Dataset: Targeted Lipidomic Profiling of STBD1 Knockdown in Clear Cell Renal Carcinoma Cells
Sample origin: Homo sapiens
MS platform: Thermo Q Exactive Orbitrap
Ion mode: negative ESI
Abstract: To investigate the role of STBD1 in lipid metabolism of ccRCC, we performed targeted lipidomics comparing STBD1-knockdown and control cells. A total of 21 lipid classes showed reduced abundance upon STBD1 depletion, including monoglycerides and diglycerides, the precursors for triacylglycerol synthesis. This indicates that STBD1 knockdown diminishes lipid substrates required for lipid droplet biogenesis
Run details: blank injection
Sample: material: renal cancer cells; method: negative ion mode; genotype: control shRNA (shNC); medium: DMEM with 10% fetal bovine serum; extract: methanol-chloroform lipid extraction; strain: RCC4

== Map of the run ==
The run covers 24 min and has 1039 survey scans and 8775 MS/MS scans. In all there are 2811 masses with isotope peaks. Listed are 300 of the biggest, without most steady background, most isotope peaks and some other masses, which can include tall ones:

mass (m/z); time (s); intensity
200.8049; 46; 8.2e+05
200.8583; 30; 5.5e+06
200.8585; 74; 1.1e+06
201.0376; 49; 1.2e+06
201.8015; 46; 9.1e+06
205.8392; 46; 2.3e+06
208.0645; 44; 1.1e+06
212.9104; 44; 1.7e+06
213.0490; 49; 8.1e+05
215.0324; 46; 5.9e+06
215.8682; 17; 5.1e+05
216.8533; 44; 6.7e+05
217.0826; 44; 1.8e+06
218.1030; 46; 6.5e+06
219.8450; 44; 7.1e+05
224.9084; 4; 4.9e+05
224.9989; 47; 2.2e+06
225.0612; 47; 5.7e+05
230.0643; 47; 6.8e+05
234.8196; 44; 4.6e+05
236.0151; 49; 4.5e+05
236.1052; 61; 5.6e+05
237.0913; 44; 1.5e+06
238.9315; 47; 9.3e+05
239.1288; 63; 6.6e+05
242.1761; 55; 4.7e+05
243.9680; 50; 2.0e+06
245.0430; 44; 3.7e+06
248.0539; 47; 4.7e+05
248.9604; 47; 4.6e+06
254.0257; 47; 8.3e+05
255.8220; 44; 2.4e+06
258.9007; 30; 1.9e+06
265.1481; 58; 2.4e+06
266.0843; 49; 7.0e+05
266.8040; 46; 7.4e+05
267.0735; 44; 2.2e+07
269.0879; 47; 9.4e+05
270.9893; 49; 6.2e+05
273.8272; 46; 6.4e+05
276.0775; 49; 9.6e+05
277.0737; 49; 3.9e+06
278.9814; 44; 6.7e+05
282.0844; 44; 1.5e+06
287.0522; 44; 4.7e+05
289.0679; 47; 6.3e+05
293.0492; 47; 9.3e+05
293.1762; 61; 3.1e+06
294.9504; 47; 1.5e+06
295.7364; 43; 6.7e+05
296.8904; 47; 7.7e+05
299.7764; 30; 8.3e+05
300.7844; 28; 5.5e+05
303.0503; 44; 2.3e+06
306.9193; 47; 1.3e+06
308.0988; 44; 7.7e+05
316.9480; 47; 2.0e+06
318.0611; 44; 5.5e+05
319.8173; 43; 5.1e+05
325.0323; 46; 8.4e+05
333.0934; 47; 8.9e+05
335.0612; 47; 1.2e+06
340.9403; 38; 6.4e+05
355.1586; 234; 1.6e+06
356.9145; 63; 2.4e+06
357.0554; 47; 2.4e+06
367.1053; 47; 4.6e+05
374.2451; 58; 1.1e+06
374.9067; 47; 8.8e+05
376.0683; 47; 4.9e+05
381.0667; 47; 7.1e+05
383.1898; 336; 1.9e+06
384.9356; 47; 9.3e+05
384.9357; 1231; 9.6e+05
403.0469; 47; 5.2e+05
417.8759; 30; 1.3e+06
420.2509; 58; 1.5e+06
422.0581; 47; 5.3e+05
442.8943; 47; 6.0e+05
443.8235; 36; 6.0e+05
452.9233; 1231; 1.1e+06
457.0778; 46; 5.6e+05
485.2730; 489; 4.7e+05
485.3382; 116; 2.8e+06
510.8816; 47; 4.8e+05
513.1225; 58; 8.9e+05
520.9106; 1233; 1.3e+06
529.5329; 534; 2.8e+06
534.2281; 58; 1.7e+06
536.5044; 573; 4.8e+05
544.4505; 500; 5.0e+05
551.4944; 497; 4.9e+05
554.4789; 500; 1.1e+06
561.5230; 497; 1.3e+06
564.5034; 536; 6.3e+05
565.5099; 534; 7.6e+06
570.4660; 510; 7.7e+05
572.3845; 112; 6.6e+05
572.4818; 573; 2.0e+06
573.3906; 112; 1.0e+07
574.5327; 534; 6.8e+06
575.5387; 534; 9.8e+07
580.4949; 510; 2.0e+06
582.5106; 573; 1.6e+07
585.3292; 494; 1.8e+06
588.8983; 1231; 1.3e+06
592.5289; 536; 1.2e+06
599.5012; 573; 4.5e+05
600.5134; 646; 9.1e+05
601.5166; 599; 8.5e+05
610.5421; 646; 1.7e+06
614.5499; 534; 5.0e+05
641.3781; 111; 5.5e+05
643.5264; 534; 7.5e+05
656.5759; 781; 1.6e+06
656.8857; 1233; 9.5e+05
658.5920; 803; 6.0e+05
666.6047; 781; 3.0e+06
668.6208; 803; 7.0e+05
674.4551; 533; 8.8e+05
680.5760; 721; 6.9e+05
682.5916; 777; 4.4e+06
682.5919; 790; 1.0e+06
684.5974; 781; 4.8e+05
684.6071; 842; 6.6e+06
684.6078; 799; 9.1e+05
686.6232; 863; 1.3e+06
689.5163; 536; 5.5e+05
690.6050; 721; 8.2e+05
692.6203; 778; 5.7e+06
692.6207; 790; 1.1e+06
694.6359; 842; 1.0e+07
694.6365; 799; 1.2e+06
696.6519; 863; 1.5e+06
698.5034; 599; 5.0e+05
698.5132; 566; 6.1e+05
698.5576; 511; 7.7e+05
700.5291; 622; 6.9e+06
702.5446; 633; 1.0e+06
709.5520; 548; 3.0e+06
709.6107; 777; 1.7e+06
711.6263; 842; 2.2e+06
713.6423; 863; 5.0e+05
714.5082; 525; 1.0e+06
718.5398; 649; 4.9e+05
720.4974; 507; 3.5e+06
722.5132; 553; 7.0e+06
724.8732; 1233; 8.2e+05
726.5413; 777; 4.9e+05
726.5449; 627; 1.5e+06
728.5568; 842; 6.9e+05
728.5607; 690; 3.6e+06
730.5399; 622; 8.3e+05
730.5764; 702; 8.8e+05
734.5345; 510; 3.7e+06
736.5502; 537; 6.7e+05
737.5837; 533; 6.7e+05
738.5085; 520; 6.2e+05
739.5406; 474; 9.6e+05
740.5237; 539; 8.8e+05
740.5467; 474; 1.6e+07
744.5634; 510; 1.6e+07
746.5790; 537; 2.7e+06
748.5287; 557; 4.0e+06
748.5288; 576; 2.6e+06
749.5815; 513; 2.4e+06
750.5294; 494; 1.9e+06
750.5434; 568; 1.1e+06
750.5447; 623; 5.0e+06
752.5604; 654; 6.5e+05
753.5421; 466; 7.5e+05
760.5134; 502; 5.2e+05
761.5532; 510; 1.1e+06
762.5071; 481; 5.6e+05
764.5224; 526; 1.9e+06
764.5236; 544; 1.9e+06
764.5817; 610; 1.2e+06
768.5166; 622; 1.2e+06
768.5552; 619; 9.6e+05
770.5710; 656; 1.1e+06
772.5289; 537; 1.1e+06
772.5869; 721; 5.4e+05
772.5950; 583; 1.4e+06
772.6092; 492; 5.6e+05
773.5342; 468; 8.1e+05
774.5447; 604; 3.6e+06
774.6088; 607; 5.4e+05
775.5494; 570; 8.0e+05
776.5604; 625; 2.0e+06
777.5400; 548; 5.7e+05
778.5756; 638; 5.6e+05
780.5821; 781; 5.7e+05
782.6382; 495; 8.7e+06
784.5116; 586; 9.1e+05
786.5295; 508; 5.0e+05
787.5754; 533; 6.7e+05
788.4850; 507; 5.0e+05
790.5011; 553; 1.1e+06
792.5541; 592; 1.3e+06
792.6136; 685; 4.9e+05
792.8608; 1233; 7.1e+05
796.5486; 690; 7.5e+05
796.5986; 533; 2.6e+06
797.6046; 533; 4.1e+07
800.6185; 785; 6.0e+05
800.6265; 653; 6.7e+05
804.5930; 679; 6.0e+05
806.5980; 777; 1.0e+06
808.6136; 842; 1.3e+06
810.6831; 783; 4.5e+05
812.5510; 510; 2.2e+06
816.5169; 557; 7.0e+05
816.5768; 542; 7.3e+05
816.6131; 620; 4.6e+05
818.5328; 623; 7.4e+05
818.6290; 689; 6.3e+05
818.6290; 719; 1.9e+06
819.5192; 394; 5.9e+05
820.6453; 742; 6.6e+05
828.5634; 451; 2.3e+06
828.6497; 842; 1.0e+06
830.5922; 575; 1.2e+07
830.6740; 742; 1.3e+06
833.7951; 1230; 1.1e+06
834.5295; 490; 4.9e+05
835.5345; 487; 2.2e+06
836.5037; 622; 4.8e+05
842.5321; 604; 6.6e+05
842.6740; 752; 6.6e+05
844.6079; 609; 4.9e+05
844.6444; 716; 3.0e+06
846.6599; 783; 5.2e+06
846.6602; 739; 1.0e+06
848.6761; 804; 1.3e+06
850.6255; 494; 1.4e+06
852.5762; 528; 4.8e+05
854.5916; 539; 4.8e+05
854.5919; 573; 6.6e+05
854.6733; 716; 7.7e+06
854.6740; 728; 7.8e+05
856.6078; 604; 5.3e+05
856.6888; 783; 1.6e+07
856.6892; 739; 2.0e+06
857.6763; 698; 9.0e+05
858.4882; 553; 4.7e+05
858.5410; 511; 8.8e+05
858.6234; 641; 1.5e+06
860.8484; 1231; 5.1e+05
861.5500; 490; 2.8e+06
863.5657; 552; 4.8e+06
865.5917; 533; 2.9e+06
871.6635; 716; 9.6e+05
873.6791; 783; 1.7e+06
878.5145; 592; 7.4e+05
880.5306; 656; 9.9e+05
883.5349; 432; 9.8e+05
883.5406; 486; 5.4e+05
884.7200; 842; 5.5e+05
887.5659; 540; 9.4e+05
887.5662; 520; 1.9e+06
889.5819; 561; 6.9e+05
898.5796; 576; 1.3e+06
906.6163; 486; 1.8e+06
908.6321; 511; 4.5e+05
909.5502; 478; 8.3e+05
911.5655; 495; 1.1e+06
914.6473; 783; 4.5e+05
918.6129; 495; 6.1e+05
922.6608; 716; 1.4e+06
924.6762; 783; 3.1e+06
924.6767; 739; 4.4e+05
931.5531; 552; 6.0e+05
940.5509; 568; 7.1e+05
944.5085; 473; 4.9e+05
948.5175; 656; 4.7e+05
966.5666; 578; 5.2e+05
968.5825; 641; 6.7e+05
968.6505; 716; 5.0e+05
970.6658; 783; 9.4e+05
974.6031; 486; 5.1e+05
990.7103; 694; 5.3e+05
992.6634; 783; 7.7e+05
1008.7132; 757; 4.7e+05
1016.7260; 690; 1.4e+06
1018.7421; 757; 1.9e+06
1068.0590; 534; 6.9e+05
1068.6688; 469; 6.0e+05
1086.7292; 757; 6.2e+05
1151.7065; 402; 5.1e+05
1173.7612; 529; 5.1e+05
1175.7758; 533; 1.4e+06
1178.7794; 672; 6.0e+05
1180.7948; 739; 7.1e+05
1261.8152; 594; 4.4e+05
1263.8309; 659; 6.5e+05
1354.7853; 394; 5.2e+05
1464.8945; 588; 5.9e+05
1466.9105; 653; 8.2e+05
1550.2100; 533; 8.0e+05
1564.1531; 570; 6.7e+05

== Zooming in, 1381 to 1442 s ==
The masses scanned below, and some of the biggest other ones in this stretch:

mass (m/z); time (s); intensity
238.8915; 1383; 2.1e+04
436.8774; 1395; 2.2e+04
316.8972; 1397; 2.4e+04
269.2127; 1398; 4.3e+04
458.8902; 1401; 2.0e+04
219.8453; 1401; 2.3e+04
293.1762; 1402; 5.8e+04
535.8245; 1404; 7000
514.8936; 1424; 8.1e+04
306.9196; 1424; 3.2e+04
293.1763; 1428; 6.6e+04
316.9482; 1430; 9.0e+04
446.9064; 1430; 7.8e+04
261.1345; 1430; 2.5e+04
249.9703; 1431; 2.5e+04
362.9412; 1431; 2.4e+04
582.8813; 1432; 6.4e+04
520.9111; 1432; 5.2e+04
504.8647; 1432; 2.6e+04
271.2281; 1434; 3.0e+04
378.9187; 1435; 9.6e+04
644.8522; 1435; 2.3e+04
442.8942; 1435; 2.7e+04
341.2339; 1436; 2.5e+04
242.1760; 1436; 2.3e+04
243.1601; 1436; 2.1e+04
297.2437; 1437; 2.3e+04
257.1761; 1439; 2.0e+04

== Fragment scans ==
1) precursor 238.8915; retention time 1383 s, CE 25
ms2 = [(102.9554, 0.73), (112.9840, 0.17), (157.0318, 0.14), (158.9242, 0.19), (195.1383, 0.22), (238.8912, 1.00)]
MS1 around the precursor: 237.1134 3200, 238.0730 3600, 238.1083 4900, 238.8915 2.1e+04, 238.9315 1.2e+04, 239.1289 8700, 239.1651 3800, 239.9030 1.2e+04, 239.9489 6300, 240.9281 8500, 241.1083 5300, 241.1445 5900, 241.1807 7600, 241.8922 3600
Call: Reads as inorganic or metal-containing ion. Estimated probability 0.65. The spectrum may be mixed.

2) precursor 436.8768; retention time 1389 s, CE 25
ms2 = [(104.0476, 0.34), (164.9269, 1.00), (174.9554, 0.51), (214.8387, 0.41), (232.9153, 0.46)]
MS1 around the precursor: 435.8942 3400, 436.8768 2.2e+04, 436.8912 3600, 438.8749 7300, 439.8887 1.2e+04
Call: Reads as inorganic or metal-containing ion. Estimated probability 0.80.

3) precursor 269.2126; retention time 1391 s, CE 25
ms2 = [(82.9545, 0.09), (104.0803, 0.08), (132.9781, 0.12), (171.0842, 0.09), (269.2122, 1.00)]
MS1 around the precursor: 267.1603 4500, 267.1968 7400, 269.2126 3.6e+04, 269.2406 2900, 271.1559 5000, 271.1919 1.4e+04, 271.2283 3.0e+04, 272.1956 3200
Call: The ion is C16H29O3-. This scan alone may not settle the call.

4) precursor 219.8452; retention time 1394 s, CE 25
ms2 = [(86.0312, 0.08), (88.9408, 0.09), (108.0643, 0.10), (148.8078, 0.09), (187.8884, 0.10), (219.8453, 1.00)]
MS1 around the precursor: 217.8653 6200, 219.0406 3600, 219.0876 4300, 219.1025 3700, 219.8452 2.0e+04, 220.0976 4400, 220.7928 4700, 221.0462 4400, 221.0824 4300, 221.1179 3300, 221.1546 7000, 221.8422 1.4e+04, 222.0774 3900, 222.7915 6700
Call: Reads as inorganic or metal-containing ion. Estimated probability 0.65.

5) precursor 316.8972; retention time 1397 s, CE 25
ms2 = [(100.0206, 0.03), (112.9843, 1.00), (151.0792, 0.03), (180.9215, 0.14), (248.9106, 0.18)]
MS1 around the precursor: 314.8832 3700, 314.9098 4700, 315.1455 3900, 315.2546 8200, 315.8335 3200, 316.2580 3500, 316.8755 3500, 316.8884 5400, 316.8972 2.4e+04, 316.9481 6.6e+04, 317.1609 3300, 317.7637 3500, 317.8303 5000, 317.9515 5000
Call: Reads as inorganic or metal-containing ion. Estimated probability 0.80. The spectrum may be mixed.

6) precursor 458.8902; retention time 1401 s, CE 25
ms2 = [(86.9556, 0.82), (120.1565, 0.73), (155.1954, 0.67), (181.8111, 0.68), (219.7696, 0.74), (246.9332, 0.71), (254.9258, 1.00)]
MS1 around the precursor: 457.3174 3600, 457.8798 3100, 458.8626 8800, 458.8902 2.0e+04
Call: Reads as inorganic or metal-containing ion. Estimated probability 0.65.

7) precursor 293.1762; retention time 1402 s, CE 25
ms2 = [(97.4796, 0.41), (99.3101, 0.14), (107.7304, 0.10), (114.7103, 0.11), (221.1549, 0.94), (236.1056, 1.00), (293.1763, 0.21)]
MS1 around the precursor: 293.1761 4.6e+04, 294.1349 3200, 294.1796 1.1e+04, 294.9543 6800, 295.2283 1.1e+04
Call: Likely formula C17H26O4 ([M-H]-, ion C17H25O4-). Estimated probability 0.96.
Peak assignments: 221.1549 C14H21O2- (C3H4O2 lost); 236.1056 C13H16O4-•; 293.1763 C17H25O4- precursor

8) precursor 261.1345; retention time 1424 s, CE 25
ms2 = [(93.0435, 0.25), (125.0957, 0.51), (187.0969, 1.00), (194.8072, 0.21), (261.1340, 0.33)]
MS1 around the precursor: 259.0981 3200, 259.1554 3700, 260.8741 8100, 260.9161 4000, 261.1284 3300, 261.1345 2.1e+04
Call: The ion is C12H21O6-. Estimated probability 0.95.
Peak assignments: 187.0969 C9H15O4- (C3H6O2 lost); 261.1340 C12H21O6- precursor

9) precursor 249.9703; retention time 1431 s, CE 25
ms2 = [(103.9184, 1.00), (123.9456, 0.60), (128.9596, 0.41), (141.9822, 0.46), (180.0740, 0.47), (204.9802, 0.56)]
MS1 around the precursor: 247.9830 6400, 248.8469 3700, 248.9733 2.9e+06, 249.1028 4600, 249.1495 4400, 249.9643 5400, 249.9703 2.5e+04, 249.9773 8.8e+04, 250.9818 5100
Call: Reads as inorganic or metal-containing ion. This scan alone may not settle the call. Estimated probability 0.78. The spectrum may be mixed.

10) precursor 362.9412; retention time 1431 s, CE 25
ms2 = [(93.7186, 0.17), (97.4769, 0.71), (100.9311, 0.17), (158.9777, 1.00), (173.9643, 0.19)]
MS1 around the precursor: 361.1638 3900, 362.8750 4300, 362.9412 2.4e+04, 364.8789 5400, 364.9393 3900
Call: Reads as inorganic or metal-containing ion. This scan alone may not settle the call. Estimated probability 0.78.

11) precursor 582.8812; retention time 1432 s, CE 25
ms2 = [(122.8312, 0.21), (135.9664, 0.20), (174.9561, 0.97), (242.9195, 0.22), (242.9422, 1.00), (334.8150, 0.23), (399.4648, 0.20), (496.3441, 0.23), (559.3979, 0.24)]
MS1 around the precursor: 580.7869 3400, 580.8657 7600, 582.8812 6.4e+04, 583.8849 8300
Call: Reads as inorganic or metal-containing ion. Estimated probability 0.65.

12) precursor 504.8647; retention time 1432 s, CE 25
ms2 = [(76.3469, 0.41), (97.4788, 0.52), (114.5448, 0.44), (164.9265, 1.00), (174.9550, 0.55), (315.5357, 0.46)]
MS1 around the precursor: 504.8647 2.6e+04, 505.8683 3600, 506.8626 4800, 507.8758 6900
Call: Reads as inorganic or metal-containing ion. This scan alone may not settle the call. Estimated probability 0.78.

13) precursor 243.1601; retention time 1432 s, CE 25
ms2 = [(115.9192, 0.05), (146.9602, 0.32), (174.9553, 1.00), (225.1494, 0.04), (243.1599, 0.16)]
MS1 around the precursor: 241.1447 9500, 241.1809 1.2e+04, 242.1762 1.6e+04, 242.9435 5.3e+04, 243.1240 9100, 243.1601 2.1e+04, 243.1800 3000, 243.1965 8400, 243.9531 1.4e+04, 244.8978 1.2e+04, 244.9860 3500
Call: Best ion formula, uncertain: C13H23O4-. Some main peaks are unassigned, so the spectrum may be mixed. The spectrum may be mixed.

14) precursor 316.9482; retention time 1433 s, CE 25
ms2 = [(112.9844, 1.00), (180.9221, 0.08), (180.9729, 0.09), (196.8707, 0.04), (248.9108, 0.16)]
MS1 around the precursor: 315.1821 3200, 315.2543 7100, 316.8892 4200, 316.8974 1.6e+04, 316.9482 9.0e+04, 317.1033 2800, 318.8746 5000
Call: Reads as inorganic or metal-containing ion. Estimated probability 0.80.

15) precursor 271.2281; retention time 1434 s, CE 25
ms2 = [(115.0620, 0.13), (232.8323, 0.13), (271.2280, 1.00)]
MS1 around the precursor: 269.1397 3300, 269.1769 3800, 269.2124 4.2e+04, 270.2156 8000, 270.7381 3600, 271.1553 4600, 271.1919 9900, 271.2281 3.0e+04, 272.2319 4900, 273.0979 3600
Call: The ion is C16H31O3-. This scan alone may not settle the call.

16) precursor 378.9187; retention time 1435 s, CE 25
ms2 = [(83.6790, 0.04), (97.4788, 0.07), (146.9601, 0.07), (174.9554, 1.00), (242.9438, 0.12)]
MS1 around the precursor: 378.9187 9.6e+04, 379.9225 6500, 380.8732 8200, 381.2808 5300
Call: Reads as inorganic or metal-containing ion. Estimated probability 0.80.

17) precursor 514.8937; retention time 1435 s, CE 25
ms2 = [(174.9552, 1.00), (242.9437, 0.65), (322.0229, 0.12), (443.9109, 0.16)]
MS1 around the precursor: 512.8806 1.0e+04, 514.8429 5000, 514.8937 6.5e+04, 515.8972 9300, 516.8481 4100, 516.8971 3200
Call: Reads as inorganic or metal-containing ion. Estimated probability 0.65.

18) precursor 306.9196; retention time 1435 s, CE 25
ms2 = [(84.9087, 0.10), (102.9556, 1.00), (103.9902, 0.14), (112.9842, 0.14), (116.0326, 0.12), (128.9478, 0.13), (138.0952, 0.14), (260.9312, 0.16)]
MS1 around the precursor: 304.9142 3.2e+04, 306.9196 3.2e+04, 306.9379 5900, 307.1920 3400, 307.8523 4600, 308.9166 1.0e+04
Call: Reads as inorganic or metal-containing ion. Estimated probability 0.65.

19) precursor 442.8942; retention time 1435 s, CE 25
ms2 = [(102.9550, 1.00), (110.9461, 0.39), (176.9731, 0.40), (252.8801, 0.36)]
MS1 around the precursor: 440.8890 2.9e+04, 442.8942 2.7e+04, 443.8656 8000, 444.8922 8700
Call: Reads as inorganic or metal-containing ion. Estimated probability 0.65.

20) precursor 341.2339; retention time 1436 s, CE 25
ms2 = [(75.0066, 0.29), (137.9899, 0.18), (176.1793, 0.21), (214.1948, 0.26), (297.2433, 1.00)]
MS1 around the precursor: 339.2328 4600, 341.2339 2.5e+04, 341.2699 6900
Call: Best ion formula, uncertain: C19H33O5-. Estimated probability 0.88.
Peak assignments: 297.2433 C18H33O3- (CO2 lost)

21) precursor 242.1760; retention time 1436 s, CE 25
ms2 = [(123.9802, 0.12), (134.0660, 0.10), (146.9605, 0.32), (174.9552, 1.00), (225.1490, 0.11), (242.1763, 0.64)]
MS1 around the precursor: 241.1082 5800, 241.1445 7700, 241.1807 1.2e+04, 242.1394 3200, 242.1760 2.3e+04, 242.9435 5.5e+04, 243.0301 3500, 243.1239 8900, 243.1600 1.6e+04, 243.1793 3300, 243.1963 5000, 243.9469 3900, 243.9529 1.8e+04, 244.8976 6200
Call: Best ion formula, uncertain: C13H24NO3-. This spectrum alone may not be enough to confirm it. Some main peaks are unassigned, so the spectrum may be mixed.

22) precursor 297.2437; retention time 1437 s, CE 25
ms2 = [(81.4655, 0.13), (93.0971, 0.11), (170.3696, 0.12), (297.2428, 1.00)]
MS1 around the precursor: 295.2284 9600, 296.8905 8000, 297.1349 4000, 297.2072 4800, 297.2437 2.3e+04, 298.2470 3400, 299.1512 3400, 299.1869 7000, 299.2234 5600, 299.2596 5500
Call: Best ion formula, uncertain: C18H33O3-. This scan alone may not settle the call.

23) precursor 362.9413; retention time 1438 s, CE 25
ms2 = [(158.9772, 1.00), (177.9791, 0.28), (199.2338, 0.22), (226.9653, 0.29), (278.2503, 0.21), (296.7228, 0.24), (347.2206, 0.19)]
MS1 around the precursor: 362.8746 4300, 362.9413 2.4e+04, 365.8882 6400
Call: Reads as inorganic or metal-containing ion. Estimated probability 0.65.

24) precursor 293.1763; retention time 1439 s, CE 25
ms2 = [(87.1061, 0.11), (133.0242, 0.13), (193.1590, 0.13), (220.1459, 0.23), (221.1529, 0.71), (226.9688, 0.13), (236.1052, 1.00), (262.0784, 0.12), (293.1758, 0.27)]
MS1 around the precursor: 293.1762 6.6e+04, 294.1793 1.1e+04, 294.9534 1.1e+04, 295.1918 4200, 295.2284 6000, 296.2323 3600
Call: The ion is C17H25O4-. This scan alone may not settle the call. Estimated probability 0.93.
Peak assignments: 193.1590 C13H21O-; 220.1459 C14H20O2-•; 236.1052 C13H16O4-•; 293.1758 C17H25O4- precursor

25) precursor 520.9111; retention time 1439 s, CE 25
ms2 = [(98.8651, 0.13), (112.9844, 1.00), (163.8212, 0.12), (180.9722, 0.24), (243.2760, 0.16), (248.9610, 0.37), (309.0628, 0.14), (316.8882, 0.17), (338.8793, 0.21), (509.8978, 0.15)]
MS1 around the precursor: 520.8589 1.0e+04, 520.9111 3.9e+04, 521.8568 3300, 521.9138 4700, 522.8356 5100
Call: Reads as inorganic or metal-containing ion. Estimated probability 0.80.

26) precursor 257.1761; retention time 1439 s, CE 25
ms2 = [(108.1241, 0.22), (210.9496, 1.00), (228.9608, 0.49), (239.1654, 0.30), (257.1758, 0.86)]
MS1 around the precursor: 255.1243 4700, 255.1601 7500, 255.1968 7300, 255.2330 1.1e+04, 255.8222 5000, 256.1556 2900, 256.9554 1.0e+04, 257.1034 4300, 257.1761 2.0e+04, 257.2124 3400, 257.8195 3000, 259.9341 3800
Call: Likely formula C14H26O4 ([M-H]-, ion C14H25O4-).

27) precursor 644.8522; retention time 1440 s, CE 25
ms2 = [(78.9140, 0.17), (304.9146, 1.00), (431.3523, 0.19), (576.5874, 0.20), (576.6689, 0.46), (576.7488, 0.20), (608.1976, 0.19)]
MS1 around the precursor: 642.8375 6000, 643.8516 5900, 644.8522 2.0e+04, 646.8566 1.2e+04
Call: Reads as inorganic or metal-containing ion. Estimated probability 0.65.

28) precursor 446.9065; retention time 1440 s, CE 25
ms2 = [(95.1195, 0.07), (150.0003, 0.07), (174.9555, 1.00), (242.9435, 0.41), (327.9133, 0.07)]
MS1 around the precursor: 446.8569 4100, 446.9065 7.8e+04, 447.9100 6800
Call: Reads as inorganic or metal-containing ion. Estimated probability 0.65.

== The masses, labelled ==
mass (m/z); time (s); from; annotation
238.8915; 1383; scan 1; probably an inorganic or metal-containing ion
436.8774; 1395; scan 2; probably an inorganic or metal-containing ion
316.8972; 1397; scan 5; probably an inorganic or metal-containing ion
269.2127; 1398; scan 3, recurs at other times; probably C16H29O3- (perhaps background, or a peak's tail)
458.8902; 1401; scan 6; probably an inorganic or metal-containing ion
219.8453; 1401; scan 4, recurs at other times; probably an inorganic or metal-containing ion (perhaps background, or a peak's tail)
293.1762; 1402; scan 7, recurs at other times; probably C17H26O4 [M-H]- (perhaps background, or a peak's tail)
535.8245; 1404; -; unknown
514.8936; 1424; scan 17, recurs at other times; probably an inorganic or metal-containing ion (perhaps background, or a peak's tail)
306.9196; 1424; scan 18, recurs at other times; probably an inorganic or metal-containing ion (perhaps background, or a peak's tail)
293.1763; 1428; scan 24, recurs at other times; probably C17H25O4- (perhaps background, or a peak's tail)
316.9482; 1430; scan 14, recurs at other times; probably an inorganic or metal-containing ion (perhaps background, or a peak's tail)
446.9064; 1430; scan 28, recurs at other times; probably an inorganic or metal-containing ion (perhaps background, or a peak's tail)
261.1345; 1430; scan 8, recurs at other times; C12H21O6- (perhaps background, or a peak's tail)
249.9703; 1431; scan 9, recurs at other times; probably an inorganic or metal-containing ion (perhaps background, or a peak's tail)
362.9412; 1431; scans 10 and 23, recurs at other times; probably an inorganic or metal-containing ion (perhaps background, or a peak's tail)
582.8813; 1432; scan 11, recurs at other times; probably an inorganic or metal-containing ion (perhaps background, or a peak's tail)
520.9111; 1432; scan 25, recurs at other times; probably an inorganic or metal-containing ion (perhaps background, or a peak's tail)
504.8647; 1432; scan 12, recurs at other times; probably an inorganic or metal-containing ion (perhaps background, or a peak's tail)
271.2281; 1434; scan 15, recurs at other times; probably C16H31O3- (perhaps background, or a peak's tail)
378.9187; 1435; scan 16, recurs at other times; probably an inorganic or metal-containing ion (perhaps background, or a peak's tail)
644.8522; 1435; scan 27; probably an inorganic or metal-containing ion
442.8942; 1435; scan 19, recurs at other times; probably an inorganic or metal-containing ion (perhaps background, or a peak's tail)
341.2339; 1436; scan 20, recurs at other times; tentatively C19H33O5- (perhaps background, or a peak's tail)
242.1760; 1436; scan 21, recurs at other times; tentatively C13H24NO3- (the spectrum may be mixed) (perhaps background, or a peak's tail)
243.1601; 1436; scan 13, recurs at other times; tentatively C13H23O4- (the spectrum may be mixed) (perhaps background, or a peak's tail)
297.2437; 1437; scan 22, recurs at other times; tentatively C18H33O3- (perhaps background, or a peak's tail)
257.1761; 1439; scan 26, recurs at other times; probably C14H26O4 [M-H]- (perhaps background, or a peak's tail)